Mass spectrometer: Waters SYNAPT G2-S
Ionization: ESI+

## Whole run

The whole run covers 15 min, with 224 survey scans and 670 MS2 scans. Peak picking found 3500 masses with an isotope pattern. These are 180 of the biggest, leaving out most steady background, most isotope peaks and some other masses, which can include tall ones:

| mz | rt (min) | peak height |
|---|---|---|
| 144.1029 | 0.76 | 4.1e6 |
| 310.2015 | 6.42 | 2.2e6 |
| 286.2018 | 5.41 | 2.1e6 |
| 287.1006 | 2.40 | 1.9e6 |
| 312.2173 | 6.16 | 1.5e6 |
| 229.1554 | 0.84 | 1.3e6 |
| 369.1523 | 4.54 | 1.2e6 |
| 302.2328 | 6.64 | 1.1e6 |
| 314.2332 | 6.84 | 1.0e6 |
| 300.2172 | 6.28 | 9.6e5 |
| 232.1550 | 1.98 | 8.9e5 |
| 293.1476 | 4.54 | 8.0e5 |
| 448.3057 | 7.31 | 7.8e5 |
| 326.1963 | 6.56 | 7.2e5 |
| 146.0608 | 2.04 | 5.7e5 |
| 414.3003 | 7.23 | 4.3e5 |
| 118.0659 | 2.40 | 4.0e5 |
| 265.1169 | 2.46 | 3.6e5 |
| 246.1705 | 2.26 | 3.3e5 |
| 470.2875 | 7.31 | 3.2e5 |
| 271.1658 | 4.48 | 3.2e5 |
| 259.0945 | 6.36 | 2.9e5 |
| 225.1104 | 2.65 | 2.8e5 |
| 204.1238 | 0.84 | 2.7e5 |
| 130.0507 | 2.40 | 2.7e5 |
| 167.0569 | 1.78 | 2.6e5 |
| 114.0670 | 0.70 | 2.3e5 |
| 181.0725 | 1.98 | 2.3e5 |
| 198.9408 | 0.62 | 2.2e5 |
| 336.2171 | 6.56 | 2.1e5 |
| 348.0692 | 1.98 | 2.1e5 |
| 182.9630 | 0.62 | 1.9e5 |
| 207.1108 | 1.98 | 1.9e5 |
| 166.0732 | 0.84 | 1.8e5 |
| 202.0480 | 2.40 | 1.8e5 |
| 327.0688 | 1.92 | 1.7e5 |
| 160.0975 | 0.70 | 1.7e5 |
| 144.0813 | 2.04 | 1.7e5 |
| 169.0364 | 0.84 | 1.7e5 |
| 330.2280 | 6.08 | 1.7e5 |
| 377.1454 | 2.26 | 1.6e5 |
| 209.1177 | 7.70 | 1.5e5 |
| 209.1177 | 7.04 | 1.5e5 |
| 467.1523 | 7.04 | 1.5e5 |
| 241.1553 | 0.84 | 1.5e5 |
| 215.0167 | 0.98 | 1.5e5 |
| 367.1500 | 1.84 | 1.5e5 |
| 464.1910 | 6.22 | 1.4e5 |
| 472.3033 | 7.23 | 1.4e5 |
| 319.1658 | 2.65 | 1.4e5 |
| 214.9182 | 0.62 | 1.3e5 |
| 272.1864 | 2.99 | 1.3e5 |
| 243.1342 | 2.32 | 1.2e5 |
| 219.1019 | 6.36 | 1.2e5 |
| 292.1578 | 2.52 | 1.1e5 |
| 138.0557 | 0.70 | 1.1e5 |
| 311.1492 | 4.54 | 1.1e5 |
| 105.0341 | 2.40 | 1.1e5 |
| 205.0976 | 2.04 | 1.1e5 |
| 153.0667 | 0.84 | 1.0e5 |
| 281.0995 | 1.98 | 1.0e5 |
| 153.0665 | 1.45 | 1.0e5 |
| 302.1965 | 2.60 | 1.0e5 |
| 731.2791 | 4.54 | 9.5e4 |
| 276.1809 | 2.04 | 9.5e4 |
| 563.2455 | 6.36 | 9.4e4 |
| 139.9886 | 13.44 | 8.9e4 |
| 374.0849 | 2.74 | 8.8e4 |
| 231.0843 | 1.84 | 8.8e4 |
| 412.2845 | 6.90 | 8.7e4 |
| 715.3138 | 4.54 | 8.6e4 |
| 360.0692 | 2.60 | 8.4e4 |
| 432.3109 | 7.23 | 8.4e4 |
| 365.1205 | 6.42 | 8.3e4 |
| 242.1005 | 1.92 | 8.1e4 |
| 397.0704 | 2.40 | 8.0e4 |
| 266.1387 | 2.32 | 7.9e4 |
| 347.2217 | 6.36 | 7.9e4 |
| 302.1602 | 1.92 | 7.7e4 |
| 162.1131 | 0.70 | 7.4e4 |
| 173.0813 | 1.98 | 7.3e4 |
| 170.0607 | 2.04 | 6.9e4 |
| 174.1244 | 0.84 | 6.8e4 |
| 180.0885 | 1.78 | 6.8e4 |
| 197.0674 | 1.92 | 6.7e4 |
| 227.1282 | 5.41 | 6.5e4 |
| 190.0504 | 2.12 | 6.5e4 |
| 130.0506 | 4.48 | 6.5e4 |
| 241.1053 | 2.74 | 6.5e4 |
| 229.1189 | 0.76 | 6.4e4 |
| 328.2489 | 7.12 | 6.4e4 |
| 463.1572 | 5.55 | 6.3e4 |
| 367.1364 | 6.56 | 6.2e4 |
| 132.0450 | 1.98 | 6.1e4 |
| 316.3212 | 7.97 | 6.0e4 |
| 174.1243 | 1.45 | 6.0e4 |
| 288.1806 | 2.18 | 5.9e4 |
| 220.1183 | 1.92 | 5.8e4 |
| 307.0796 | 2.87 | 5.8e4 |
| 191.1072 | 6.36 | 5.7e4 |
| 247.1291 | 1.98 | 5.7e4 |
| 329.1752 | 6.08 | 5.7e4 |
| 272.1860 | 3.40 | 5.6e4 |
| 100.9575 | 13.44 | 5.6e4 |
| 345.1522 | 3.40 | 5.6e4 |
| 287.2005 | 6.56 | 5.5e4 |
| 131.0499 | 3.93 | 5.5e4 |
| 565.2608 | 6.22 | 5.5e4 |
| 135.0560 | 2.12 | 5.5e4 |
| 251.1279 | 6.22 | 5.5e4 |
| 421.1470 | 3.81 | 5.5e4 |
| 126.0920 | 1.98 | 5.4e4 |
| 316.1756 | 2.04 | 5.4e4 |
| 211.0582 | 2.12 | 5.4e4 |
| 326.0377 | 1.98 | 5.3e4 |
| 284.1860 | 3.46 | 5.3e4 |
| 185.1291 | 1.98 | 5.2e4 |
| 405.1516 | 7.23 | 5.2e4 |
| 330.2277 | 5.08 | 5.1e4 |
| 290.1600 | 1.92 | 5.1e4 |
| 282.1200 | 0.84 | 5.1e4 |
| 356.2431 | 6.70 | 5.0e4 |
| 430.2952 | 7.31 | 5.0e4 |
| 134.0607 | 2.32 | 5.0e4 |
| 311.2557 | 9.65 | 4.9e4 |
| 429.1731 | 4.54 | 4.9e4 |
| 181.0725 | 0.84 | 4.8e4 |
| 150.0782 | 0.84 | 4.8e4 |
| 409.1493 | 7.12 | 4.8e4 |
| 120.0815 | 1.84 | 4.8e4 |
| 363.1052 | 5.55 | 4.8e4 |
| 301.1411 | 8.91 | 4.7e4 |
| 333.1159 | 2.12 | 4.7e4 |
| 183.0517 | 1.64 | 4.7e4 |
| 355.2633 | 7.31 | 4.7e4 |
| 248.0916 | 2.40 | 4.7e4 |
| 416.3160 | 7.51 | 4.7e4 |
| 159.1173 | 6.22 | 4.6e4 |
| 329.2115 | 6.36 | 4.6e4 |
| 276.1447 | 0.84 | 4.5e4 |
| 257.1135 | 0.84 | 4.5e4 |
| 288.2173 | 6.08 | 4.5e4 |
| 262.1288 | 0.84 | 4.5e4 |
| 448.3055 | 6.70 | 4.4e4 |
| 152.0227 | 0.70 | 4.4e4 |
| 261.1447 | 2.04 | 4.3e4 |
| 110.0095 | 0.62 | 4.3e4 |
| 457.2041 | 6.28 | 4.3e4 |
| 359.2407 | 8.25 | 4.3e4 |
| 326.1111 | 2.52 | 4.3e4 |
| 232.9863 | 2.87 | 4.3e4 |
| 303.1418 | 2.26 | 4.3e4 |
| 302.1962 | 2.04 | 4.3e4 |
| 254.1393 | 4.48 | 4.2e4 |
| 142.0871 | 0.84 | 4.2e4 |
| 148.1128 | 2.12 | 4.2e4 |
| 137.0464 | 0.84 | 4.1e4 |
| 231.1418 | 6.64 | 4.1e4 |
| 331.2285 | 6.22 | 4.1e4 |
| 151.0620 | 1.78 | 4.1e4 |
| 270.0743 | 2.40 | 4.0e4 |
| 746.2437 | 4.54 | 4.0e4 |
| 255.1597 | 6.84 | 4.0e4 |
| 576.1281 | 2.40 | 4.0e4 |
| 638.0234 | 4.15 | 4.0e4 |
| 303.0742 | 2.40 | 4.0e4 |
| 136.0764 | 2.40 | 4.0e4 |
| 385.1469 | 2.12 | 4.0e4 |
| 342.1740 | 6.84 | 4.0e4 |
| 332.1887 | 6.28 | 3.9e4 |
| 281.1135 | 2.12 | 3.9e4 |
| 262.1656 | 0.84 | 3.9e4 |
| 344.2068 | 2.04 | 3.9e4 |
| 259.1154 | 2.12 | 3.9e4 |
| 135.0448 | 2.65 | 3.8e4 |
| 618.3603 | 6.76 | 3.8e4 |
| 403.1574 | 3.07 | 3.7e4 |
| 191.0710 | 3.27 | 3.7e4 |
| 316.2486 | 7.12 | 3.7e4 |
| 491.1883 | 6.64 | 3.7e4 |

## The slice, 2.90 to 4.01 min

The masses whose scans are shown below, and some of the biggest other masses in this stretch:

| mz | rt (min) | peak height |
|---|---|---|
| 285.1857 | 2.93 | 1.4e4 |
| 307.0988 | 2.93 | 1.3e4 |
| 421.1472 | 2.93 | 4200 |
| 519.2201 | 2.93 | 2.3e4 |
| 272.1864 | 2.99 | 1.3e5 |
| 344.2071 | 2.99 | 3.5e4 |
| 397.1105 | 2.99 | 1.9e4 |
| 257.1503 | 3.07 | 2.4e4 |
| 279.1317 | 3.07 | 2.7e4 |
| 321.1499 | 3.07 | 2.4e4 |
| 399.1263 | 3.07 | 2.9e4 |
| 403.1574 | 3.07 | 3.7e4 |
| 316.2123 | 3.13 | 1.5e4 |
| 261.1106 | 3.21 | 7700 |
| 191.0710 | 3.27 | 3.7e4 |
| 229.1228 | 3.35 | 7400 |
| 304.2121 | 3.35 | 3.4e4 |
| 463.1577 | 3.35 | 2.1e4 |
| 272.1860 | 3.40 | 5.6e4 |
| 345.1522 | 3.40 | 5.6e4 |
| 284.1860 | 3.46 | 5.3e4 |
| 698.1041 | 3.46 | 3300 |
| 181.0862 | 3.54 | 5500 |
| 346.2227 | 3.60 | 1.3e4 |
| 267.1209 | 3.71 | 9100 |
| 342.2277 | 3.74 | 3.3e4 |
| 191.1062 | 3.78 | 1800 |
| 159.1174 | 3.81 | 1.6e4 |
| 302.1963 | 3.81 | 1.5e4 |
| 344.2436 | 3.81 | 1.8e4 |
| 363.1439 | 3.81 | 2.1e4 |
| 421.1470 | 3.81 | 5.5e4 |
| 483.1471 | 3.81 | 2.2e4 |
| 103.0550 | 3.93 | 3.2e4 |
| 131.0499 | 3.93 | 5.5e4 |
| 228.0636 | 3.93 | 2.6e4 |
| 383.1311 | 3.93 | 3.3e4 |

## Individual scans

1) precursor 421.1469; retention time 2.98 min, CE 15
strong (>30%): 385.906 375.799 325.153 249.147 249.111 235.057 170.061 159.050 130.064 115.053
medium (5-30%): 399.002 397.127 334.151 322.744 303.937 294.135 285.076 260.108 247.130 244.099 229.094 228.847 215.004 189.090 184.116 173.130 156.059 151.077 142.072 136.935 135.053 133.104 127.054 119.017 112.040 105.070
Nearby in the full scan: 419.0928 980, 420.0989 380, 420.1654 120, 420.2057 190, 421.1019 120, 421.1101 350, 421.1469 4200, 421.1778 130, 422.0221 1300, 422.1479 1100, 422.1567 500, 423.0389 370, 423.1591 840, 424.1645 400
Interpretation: By mass alone: 127.054 C10H7+, 112.040 C5H6NO2+.

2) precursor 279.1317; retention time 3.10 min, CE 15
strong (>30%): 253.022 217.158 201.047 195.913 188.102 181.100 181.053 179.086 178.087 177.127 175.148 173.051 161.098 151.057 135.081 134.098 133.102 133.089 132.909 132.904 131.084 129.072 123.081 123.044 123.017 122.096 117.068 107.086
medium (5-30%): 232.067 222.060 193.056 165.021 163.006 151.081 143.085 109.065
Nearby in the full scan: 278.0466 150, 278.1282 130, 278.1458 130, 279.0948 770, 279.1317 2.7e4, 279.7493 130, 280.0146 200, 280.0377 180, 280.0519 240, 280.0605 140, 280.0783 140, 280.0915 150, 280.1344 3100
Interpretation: Best ion formula, uncertain: C12H20N2NaO4+. Another ion of the same compound would help confirm this. Much of the strong signal is not assigned to this ion.

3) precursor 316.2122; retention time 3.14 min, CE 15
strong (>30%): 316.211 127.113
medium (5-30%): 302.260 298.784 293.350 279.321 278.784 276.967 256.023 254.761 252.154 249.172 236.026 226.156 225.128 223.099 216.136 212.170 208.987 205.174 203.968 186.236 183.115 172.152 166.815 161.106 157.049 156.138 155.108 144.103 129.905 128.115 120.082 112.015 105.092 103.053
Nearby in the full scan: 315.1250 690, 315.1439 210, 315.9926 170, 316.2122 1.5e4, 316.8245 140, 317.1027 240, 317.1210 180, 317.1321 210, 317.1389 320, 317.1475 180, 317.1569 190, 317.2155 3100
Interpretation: Best ion formula, uncertain: C16H30NO5+. This scan alone may not settle the call.
Peak formulas, by exact mass: 103.053 = C8H7+; 105.092 = C5H13O2+; 120.082 = C8H10N+; 127.113 = C8H15O+ loss of C8H15NO4; 155.108 = C9H15O2+ loss of C7H15NO3; 156.138 = C9H18NO+ loss of C7H12O4; 157.049 = C7H9O4+ loss of C9H21NO; 316.211 = precursor

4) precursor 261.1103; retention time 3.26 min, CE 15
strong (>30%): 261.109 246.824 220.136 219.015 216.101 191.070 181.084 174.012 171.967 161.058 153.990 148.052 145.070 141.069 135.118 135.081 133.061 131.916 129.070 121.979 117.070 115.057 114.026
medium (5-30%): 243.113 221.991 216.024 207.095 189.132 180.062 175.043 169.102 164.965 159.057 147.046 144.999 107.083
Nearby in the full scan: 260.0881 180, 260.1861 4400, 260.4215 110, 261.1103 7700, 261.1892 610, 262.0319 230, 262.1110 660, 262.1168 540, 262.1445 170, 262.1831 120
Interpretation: Losses from the precursor: C5H8O4 to 129.070. By mass alone: 135.118 C10H15+, 129.070 C10H9+, 117.070 C9H9+.

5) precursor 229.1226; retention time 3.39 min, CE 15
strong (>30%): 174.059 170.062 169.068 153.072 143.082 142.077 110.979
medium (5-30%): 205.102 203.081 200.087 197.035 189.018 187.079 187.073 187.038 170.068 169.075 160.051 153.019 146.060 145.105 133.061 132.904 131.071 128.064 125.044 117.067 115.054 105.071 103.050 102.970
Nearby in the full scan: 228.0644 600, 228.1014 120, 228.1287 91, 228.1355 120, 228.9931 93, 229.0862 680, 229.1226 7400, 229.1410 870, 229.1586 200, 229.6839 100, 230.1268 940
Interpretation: Best ion formula, uncertain: C15H17O2+. Another ion of the same compound would help confirm this. Much of the strong signal is not assigned to this ion.

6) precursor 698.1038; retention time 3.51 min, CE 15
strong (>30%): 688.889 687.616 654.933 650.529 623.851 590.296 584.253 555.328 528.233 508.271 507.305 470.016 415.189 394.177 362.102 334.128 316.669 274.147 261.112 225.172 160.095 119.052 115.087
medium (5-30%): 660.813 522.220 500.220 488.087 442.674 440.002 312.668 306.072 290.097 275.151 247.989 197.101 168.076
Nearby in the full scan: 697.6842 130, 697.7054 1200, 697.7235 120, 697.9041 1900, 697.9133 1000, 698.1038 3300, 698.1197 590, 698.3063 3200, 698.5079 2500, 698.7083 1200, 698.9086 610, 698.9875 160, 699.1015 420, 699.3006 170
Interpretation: By mass alone: 115.087 C5H11N2O+. The spectrum may be mixed.

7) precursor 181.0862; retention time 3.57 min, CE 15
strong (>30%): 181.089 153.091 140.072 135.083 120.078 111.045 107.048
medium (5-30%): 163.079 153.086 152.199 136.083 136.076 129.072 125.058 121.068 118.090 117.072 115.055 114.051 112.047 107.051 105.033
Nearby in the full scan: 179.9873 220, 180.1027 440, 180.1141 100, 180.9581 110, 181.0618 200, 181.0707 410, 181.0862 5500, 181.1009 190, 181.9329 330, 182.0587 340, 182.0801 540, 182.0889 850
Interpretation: Losses from the precursor: CO to 153.091. By mass alone: 115.055 C9H7+, 111.045 C6H7O2+.

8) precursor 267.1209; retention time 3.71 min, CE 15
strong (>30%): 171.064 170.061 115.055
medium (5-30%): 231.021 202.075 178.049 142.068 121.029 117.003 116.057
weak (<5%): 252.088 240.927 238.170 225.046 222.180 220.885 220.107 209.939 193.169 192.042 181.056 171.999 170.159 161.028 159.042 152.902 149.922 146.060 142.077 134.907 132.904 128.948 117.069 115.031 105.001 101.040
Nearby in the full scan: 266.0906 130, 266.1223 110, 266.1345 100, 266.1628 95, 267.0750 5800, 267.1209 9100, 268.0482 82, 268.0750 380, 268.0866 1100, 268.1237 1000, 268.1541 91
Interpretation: Composition C14H19O5+; not identified further. This scan alone may not settle the call. Much of the strong signal is not assigned to this ion.

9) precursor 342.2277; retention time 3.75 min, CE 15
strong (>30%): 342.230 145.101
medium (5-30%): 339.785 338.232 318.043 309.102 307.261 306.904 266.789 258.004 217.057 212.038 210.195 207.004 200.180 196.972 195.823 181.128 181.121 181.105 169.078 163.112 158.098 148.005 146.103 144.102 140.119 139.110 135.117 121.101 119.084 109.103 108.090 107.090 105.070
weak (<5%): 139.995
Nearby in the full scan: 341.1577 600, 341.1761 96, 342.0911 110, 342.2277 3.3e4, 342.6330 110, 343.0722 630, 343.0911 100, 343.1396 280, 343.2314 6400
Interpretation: Composition C18H32NO5+; not identified further. This scan alone may not settle the call.

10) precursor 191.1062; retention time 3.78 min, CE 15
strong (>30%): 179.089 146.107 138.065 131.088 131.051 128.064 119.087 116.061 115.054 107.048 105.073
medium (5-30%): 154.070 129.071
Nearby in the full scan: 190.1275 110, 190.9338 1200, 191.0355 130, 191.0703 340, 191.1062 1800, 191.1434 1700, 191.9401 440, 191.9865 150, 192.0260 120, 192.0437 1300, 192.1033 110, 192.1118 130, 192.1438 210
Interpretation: Best ion formula, uncertain: C12H15O2+. The spectrum may be mixed.

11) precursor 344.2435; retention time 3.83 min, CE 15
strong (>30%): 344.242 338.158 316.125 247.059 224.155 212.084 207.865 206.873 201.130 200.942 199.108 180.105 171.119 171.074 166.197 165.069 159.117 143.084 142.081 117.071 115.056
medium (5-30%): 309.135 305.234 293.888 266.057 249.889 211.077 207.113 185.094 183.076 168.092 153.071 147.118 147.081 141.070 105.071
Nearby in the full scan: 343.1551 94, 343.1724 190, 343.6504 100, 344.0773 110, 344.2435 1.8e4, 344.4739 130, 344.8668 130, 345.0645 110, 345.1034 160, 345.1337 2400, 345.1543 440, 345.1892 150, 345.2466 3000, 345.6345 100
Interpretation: By mass alone: 159.117 C12H15+, 147.118 C11H15+, 141.070 C11H9+, 105.071 C8H9+.

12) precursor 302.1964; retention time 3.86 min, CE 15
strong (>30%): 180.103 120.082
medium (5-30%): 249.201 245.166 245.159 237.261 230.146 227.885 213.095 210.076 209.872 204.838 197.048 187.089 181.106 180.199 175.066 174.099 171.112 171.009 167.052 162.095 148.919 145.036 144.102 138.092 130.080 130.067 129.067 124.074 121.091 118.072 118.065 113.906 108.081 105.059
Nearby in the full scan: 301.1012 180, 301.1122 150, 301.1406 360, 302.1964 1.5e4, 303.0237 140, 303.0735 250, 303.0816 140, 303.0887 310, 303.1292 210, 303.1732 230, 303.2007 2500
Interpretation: Best ion formula, uncertain: C15H28NO5+. This spectrum alone may not be enough to confirm it. Much of the strong signal is not assigned to this ion.

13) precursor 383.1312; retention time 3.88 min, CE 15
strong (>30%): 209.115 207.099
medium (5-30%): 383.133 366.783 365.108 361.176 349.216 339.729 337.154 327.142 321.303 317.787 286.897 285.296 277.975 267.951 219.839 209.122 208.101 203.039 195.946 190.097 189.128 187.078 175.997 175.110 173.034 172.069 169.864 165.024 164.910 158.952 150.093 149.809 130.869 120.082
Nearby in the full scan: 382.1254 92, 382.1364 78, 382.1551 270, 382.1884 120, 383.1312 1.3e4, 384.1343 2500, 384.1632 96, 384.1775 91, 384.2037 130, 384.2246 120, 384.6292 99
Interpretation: Losses from the precursor: C6H8O6 to 207.099. By mass alone: 120.082 C8H10N+.

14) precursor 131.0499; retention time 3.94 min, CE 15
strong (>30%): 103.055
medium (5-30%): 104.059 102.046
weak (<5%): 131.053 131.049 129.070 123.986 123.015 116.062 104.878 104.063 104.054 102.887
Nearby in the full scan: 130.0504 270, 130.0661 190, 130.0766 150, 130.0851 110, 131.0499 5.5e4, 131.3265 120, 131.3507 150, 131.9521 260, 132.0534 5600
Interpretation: Composition C9H7O+; not identified further. This scan alone may not settle the call.
Peak formulas, by exact mass: 103.055 = C8H7+ loss of CO; 131.049 = precursor

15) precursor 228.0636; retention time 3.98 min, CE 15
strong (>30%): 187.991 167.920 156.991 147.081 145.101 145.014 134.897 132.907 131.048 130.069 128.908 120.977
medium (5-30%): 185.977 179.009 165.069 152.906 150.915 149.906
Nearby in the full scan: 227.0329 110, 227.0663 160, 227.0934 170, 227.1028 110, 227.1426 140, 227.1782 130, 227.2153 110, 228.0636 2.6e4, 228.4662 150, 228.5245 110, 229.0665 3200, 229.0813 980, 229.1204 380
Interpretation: Best ion formula, uncertain: C8H11N4O2S+. What was isolated is the M+1 isotope of that ion.

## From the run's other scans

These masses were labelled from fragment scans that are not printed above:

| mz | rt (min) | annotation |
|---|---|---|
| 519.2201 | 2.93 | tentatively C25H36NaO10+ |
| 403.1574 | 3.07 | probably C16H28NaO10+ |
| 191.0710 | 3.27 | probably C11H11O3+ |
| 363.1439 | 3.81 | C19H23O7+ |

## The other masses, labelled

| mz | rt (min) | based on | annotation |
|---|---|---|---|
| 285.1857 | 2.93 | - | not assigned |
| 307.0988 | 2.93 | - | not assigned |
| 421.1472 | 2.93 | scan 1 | not assigned |
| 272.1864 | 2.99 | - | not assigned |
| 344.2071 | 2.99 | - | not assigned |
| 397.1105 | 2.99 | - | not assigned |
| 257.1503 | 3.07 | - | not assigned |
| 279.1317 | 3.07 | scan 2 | tentatively C12H20N2NaO4+ (the spectrum may be mixed) |
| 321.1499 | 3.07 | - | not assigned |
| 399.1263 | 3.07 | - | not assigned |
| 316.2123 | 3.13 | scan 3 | tentatively C16H30NO5+ |
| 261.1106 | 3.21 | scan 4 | not assigned |
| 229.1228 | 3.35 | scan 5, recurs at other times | tentatively C15H17O2+ (the spectrum may be mixed) (perhaps background, or a peak's tail) |
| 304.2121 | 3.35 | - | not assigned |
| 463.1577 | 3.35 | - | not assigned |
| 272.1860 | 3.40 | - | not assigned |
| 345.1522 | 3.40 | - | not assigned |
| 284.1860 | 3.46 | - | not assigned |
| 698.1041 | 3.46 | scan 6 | not assigned |
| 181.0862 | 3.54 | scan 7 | not assigned |
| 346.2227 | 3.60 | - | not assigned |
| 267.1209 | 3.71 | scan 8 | probably C14H19O5+ (the spectrum may be mixed) |
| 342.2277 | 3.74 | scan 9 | probably C18H32NO5+ |
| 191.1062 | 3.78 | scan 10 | tentatively C12H15O2+ (the spectrum may be mixed) |
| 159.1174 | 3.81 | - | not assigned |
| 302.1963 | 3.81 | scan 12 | tentatively C15H28NO5+ (the spectrum may be mixed) |
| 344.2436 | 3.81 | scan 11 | not assigned |
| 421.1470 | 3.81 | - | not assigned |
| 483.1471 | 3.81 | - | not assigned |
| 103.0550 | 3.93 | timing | probably an in-source fragment of the molecule that gives 131.0499 (C9H7O+) |
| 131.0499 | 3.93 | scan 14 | probably C9H7O+ |
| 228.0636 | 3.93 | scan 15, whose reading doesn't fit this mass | not assigned |
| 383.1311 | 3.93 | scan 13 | not assigned |